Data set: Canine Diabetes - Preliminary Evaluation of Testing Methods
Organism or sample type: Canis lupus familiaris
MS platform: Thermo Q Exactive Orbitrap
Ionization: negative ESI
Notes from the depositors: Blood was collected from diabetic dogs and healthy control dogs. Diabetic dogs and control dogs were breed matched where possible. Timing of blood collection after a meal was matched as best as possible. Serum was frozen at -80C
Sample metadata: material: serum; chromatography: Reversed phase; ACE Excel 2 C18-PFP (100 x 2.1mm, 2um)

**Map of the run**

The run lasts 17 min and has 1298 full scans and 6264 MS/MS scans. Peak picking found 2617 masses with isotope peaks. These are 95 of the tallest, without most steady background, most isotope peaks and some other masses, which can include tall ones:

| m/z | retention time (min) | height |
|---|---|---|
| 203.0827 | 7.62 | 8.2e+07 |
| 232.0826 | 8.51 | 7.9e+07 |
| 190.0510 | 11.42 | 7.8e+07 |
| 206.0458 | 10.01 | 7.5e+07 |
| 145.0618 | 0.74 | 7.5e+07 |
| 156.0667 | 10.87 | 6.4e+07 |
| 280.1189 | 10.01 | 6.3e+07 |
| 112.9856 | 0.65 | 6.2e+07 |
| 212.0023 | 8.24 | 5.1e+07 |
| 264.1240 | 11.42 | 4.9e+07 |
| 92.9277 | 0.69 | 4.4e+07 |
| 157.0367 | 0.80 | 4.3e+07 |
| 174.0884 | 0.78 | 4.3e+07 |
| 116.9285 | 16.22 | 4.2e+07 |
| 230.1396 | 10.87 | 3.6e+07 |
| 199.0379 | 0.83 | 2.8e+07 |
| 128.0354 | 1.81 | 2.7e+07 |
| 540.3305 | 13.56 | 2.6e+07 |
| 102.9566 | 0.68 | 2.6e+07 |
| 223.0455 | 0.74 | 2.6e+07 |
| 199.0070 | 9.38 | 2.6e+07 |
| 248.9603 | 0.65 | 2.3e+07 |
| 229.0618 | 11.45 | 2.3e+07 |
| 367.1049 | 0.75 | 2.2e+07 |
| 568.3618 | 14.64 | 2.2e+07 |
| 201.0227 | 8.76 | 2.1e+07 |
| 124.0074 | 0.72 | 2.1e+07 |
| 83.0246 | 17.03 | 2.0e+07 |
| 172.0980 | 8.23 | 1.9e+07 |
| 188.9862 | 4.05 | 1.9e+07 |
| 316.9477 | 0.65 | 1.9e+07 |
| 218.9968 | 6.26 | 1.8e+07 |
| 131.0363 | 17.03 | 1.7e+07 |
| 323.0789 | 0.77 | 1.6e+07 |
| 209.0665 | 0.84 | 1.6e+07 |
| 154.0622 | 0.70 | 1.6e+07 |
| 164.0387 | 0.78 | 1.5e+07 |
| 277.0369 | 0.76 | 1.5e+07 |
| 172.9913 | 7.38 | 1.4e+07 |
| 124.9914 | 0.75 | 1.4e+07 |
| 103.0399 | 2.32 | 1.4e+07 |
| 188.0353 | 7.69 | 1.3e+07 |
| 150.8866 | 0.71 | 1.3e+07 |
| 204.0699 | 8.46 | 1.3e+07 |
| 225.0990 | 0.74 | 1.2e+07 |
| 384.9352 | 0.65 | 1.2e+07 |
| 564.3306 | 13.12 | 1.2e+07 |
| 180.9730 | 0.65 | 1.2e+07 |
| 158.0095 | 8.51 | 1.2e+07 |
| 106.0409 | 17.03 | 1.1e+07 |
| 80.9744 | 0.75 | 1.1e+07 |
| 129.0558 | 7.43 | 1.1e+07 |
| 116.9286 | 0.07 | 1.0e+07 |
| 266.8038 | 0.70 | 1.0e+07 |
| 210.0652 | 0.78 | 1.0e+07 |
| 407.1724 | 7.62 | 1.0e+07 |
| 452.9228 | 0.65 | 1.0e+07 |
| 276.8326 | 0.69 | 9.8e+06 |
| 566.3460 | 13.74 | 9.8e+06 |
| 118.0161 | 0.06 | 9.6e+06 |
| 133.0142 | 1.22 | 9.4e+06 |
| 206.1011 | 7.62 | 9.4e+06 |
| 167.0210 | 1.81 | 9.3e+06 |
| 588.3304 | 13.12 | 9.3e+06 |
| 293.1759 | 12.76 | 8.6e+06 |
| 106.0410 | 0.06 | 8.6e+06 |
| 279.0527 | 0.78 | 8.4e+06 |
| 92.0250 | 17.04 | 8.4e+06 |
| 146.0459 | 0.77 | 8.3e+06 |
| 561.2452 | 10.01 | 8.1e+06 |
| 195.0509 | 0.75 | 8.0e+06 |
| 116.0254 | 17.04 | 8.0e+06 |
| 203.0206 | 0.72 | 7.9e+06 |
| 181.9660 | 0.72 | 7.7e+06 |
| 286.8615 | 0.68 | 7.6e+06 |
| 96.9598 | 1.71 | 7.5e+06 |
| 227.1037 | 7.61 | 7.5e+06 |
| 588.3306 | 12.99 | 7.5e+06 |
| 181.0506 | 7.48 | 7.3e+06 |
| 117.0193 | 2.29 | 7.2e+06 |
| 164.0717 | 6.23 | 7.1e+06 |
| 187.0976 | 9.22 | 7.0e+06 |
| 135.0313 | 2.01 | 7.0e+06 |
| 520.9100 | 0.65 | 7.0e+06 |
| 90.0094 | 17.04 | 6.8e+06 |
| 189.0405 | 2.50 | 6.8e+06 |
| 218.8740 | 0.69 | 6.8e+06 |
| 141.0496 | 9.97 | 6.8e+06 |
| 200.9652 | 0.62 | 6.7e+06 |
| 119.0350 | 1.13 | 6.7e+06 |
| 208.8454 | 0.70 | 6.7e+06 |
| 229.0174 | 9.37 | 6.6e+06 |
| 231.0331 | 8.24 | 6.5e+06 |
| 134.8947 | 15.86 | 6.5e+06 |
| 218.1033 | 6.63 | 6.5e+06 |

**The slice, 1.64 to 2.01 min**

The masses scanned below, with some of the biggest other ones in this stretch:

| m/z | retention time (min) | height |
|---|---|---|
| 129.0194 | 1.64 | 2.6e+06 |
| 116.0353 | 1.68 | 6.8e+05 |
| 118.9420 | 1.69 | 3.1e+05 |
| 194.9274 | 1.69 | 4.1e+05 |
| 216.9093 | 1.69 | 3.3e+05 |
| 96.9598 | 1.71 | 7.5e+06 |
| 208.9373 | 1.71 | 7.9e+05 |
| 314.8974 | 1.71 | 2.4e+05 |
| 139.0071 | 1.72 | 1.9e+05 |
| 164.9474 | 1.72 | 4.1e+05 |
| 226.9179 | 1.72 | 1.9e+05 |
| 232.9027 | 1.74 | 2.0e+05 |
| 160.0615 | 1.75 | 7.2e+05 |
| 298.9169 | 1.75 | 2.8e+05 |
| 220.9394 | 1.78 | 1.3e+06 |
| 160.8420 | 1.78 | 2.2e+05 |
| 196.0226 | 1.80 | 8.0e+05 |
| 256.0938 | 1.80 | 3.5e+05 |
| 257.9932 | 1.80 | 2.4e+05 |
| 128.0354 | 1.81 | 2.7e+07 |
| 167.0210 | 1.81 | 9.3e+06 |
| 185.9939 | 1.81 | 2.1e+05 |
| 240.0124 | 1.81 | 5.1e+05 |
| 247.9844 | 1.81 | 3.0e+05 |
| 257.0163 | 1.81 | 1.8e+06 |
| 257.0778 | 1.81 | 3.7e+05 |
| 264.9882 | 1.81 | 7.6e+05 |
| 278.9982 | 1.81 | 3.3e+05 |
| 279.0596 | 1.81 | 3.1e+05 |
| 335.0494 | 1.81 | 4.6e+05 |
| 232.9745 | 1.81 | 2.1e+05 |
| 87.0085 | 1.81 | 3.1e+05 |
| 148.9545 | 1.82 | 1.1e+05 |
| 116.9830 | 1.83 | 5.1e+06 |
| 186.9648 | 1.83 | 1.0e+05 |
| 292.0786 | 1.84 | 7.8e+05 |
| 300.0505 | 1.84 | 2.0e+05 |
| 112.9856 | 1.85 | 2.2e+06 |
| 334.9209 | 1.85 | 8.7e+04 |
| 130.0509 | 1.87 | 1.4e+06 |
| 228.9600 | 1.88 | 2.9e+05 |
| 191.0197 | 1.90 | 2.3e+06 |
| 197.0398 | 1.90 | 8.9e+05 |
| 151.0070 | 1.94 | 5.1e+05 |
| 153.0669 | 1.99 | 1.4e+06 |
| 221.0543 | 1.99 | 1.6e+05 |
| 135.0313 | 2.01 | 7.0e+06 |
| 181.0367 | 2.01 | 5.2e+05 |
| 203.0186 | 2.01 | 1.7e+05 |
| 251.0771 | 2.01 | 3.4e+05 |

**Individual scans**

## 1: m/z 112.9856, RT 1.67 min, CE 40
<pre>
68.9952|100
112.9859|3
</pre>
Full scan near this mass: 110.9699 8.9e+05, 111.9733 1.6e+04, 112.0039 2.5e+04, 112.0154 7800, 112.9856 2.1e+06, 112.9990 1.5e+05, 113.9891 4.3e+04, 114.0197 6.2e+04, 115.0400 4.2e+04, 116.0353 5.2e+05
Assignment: Likely Trifluoroacetic acid, O=C(O)C(F)(F)F (C2HF3O2, [M-H]-). This scan alone may not settle the call.
Assigned peaks: 112.9859 = C2F3O2- precursor; 68.9952 = CF3-
Candidates for C2HF3O2 [M-H]-, with the chance of each: Trifluoroacetic acid, O=C(O)C(F)(F)F, p=0.77; not listed, p=0.23

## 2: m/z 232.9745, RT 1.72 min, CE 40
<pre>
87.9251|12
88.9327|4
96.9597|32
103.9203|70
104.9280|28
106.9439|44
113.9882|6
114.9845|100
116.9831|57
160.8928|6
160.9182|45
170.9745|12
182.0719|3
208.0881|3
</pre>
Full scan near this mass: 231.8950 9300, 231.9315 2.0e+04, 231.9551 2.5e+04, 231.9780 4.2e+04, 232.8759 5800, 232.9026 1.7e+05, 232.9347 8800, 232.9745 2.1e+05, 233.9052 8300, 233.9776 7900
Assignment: Reads as inorganic or metal-containing ion.

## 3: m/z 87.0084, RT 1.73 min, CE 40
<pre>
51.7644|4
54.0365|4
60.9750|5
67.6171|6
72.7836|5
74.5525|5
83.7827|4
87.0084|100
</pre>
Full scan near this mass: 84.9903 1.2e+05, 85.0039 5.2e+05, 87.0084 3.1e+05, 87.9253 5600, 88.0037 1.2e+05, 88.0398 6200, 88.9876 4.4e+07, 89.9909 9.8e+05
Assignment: Best ion formula, uncertain: C3H3O3-. This ion alone may not settle the call.

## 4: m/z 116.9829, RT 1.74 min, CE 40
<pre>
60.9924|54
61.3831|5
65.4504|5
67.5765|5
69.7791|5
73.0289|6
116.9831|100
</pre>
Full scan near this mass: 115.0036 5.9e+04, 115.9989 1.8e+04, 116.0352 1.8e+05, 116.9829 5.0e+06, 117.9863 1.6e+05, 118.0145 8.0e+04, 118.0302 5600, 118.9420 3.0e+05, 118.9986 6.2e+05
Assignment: Likely formula C3H2O5 ([M-H]-, ion C3HO5-).
Assigned peaks: 116.9831 = C3HO5- precursor; 60.9924 = CHO3-
Candidates for C3H2O5 [M-H]-, with the chance of each: O=C1OC(=O)C(O)O1 (in silico), p=0.12; carboxy 2-oxoacetate, O=CC(=O)OC(=O)O, p=0.11; not listed, p=0.77

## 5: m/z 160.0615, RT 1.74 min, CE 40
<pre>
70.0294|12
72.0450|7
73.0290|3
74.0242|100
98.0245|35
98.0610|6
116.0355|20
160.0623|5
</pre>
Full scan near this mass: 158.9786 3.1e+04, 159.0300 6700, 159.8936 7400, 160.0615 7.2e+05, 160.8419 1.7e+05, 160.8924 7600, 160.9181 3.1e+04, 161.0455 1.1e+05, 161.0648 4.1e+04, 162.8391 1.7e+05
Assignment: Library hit: CC(=O)NC(C(=O)O)C(C)O; C6H11NO4; [M-H]-. No standard was run, so an isomer is possible.
Assigned peaks: 160.0623 = C6H10NO4- precursor; 116.0355 = C4H6NO3-; 98.0245 = C4H4NO2-; 74.0242 = C2H4NO2- glycinate; 72.0450 = C3H6NO-; 70.0294 = C3H4NO-

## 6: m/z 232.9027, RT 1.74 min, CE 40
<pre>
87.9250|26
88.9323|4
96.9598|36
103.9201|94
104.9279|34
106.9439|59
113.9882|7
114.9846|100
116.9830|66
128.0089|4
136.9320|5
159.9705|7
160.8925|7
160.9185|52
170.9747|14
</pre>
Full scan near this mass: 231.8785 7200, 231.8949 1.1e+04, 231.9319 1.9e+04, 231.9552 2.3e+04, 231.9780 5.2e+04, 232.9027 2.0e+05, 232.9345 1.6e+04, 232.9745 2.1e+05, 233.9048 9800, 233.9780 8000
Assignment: Reads as inorganic or metal-containing ion. The spectrum may be mixed.

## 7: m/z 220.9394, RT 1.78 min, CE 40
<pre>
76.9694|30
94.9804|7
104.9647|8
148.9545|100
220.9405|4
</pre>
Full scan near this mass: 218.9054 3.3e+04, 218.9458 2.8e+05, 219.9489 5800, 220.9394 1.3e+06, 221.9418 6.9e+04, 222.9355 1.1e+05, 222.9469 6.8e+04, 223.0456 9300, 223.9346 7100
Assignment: Reads as inorganic or metal-containing ion.

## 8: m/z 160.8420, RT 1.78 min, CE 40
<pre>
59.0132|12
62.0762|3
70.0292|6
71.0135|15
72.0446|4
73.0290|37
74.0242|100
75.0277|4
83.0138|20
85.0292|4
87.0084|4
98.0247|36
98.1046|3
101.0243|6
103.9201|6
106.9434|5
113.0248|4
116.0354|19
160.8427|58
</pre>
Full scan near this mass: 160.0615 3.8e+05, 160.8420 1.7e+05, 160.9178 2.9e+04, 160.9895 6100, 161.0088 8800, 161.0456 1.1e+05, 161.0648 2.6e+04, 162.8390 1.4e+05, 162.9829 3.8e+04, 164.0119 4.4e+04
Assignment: No confident formula. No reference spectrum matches. The spectrum may be mixed.

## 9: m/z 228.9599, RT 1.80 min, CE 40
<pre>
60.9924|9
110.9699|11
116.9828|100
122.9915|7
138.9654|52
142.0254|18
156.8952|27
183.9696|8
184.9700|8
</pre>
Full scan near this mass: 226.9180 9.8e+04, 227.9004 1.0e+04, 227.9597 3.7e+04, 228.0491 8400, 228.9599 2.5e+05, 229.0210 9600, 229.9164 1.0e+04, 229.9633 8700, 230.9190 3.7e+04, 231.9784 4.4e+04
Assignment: Reads as inorganic or metal-containing ion.

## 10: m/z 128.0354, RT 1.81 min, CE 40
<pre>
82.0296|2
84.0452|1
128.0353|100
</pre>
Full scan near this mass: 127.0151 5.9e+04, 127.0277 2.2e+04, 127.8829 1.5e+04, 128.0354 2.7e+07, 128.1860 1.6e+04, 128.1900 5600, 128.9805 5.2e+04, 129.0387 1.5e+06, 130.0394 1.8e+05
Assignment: The ion is C5H6NO3-.
Assigned peaks: 128.0353 = C5H6NO3- precursor; 84.0452 = C4H6NO-; 82.0296 = C4H4NO-

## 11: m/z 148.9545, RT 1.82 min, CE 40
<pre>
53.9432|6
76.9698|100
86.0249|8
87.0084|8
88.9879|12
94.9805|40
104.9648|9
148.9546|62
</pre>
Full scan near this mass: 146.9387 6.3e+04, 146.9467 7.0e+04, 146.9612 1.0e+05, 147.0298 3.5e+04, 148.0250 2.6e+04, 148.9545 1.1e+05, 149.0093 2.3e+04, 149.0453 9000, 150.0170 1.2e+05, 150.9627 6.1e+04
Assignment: Reads as inorganic or metal-containing ion.

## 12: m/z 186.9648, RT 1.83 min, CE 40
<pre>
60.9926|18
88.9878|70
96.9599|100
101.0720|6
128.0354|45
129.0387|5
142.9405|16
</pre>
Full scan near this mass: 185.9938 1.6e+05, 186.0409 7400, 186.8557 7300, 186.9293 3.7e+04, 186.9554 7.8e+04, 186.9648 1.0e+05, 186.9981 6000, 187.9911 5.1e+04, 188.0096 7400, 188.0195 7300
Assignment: Mass differences fit H3PO4 to 88.9878. No confident formula. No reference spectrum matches. The spectrum may be mixed.

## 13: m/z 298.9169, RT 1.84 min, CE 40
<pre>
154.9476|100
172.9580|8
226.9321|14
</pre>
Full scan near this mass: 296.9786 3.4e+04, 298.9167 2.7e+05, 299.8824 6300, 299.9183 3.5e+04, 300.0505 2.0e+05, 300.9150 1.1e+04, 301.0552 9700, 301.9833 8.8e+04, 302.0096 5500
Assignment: Reads as inorganic or metal-containing ion.

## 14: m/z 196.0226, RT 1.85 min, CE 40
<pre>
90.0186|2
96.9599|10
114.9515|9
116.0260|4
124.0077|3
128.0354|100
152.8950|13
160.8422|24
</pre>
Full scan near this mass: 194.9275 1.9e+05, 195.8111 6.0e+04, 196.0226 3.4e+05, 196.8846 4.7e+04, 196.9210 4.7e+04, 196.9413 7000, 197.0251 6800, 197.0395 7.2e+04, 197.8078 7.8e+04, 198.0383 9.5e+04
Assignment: Appears at about the same time as scan 10, and together they fit one molecule, C5H7NO3, as [M-H]- there and [M-H+HCOONa]- here. That would make the ion C6H7NNaO5-.
Assigned peaks: 128.0354 = C5H6NO3-

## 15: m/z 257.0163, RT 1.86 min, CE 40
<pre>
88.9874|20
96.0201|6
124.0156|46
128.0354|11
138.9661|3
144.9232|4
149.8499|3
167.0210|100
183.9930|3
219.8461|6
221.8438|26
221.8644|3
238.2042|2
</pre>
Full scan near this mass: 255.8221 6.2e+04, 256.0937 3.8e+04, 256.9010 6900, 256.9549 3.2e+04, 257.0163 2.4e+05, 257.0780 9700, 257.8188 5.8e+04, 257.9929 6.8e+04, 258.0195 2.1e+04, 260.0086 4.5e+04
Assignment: Best ion formula, uncertain: C7H5N4O7-.
Assigned peaks: 167.0210 = C5H3N4O3-; 124.0156 = C4H2N3O2-; 96.0201 = C3H2N3O-; 88.9874 = C2HO4-

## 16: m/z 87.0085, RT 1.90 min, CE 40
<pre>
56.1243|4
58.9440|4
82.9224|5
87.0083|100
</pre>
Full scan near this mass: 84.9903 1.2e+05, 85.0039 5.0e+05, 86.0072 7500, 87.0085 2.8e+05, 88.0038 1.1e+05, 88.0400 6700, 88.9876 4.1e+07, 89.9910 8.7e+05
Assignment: Best ion formula, uncertain: C3H3O3-. This ion alone may not settle the call.

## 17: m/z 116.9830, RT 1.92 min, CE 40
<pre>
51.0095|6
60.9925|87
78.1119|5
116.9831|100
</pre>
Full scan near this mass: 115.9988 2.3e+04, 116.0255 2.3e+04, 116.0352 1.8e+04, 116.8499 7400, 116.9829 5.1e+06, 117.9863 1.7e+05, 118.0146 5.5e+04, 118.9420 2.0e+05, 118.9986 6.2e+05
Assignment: Likely formula C3H2O5 ([M-H]-, ion C3HO5-).
Assigned peaks: 116.9831 = C3HO5- precursor; 60.9925 = CHO3-
Candidates for C3H2O5 [M-H]-, with the chance of each: Mesoxalic acid, O=C(O)C(=O)C(=O)O, p=0.25; not listed, p=0.75

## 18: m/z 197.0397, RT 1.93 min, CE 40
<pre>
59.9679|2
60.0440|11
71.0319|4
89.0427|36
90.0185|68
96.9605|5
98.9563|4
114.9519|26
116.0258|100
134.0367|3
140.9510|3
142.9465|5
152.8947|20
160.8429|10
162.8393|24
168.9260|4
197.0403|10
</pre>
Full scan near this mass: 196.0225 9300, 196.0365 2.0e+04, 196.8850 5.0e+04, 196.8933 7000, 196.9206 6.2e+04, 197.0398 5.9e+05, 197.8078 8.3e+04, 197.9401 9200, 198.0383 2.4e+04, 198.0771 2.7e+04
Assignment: Reads as inorganic or metal-containing ion.

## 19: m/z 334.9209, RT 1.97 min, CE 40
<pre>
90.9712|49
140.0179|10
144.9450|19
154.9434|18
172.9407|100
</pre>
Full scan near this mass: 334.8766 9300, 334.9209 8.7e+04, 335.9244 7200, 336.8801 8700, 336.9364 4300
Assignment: Reads as inorganic or metal-containing ion.

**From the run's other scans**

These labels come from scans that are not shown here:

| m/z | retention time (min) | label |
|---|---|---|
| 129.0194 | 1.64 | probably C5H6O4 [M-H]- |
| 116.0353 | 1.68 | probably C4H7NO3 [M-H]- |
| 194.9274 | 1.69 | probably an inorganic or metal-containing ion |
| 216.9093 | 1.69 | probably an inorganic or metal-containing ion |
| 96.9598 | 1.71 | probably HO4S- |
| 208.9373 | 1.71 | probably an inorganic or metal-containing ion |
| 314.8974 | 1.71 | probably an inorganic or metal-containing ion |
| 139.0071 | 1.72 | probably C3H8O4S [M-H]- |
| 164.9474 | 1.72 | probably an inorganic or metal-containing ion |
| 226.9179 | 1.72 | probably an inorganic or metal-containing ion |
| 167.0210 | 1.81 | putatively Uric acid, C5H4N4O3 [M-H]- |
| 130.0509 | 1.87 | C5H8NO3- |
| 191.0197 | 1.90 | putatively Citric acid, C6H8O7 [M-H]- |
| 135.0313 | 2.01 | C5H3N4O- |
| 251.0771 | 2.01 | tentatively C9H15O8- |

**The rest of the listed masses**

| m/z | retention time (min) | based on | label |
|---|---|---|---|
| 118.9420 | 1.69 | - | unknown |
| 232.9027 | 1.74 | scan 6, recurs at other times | probably an inorganic or metal-containing ion (perhaps background, or a peak's tail) |
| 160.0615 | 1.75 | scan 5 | putatively CC(=O)NC(C(=O)O)C(C)O, C6H11NO4 [M-H]- |
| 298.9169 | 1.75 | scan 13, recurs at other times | probably an inorganic or metal-containing ion (perhaps background, or a peak's tail) |
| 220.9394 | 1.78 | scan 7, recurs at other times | probably an inorganic or metal-containing ion (perhaps background, or a peak's tail) |
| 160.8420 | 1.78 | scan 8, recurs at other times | unknown (perhaps background, or a peak's tail) |
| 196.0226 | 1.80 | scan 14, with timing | probably [M-H+HCOONa]- of the molecule that gives 128.0354 (C5H7NO3) |
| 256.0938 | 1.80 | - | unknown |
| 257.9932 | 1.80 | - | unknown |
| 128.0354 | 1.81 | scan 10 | C5H6NO3-, which with 196.0226, 257.0778 and 279.0596 fits [M-H]- of C5H7NO3 |
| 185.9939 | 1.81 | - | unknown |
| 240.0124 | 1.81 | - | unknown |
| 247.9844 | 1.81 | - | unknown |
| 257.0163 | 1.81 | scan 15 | tentatively C7H5N4O7- |
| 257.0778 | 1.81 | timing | probably [2M-H]- of the molecule that gives 128.0354 (C5H7NO3) |
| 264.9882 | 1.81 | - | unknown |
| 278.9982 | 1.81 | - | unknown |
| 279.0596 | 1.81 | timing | probably [2M+Na-2H]- of the molecule that gives 128.0354 (C5H7NO3) |
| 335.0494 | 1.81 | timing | probably [2M-H]- of the molecule that gives 167.0210 (putatively Uric acid) |
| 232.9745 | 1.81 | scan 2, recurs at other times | probably an inorganic or metal-containing ion (perhaps background, or a peak's tail) |
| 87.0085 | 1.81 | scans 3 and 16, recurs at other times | tentatively C3H3O3- (perhaps background, or a peak's tail) |
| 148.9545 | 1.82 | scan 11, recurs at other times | probably an inorganic or metal-containing ion (perhaps background, or a peak's tail) |
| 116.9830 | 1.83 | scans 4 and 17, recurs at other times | probably C3H2O5 [M-H]- (perhaps background, or a peak's tail) |
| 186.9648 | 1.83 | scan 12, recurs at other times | unknown (perhaps background, or a peak's tail) |
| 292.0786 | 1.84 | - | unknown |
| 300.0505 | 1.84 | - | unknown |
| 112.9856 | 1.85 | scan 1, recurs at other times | likely Trifluoroacetic acid, C2HF3O2 [M-H]-, usually a lab contaminant (perhaps background, or a peak's tail) |
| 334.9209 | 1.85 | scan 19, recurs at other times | probably an inorganic or metal-containing ion (perhaps background, or a peak's tail) |
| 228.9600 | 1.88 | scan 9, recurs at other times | probably an inorganic or metal-containing ion (perhaps background, or a peak's tail) |
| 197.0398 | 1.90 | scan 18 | probably an inorganic or metal-containing ion |
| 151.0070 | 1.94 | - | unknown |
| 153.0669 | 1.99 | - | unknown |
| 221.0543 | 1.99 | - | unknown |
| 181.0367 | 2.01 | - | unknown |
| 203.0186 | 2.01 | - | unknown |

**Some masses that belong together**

- At 1.81 min, 2 masses probably come from one molecule, putatively Uric acid (C5H4N4O3): 167.0210 [M-H]- and 335.0494 [2M-H]-.
- At 1.81 min, 4 masses probably come from one molecule, C5H7NO3: 128.0354 [M-H]-, 196.0226 [M-H+HCOONa]-, 257.0778 [2M-H]- and 279.0596 [2M+Na-2H]-.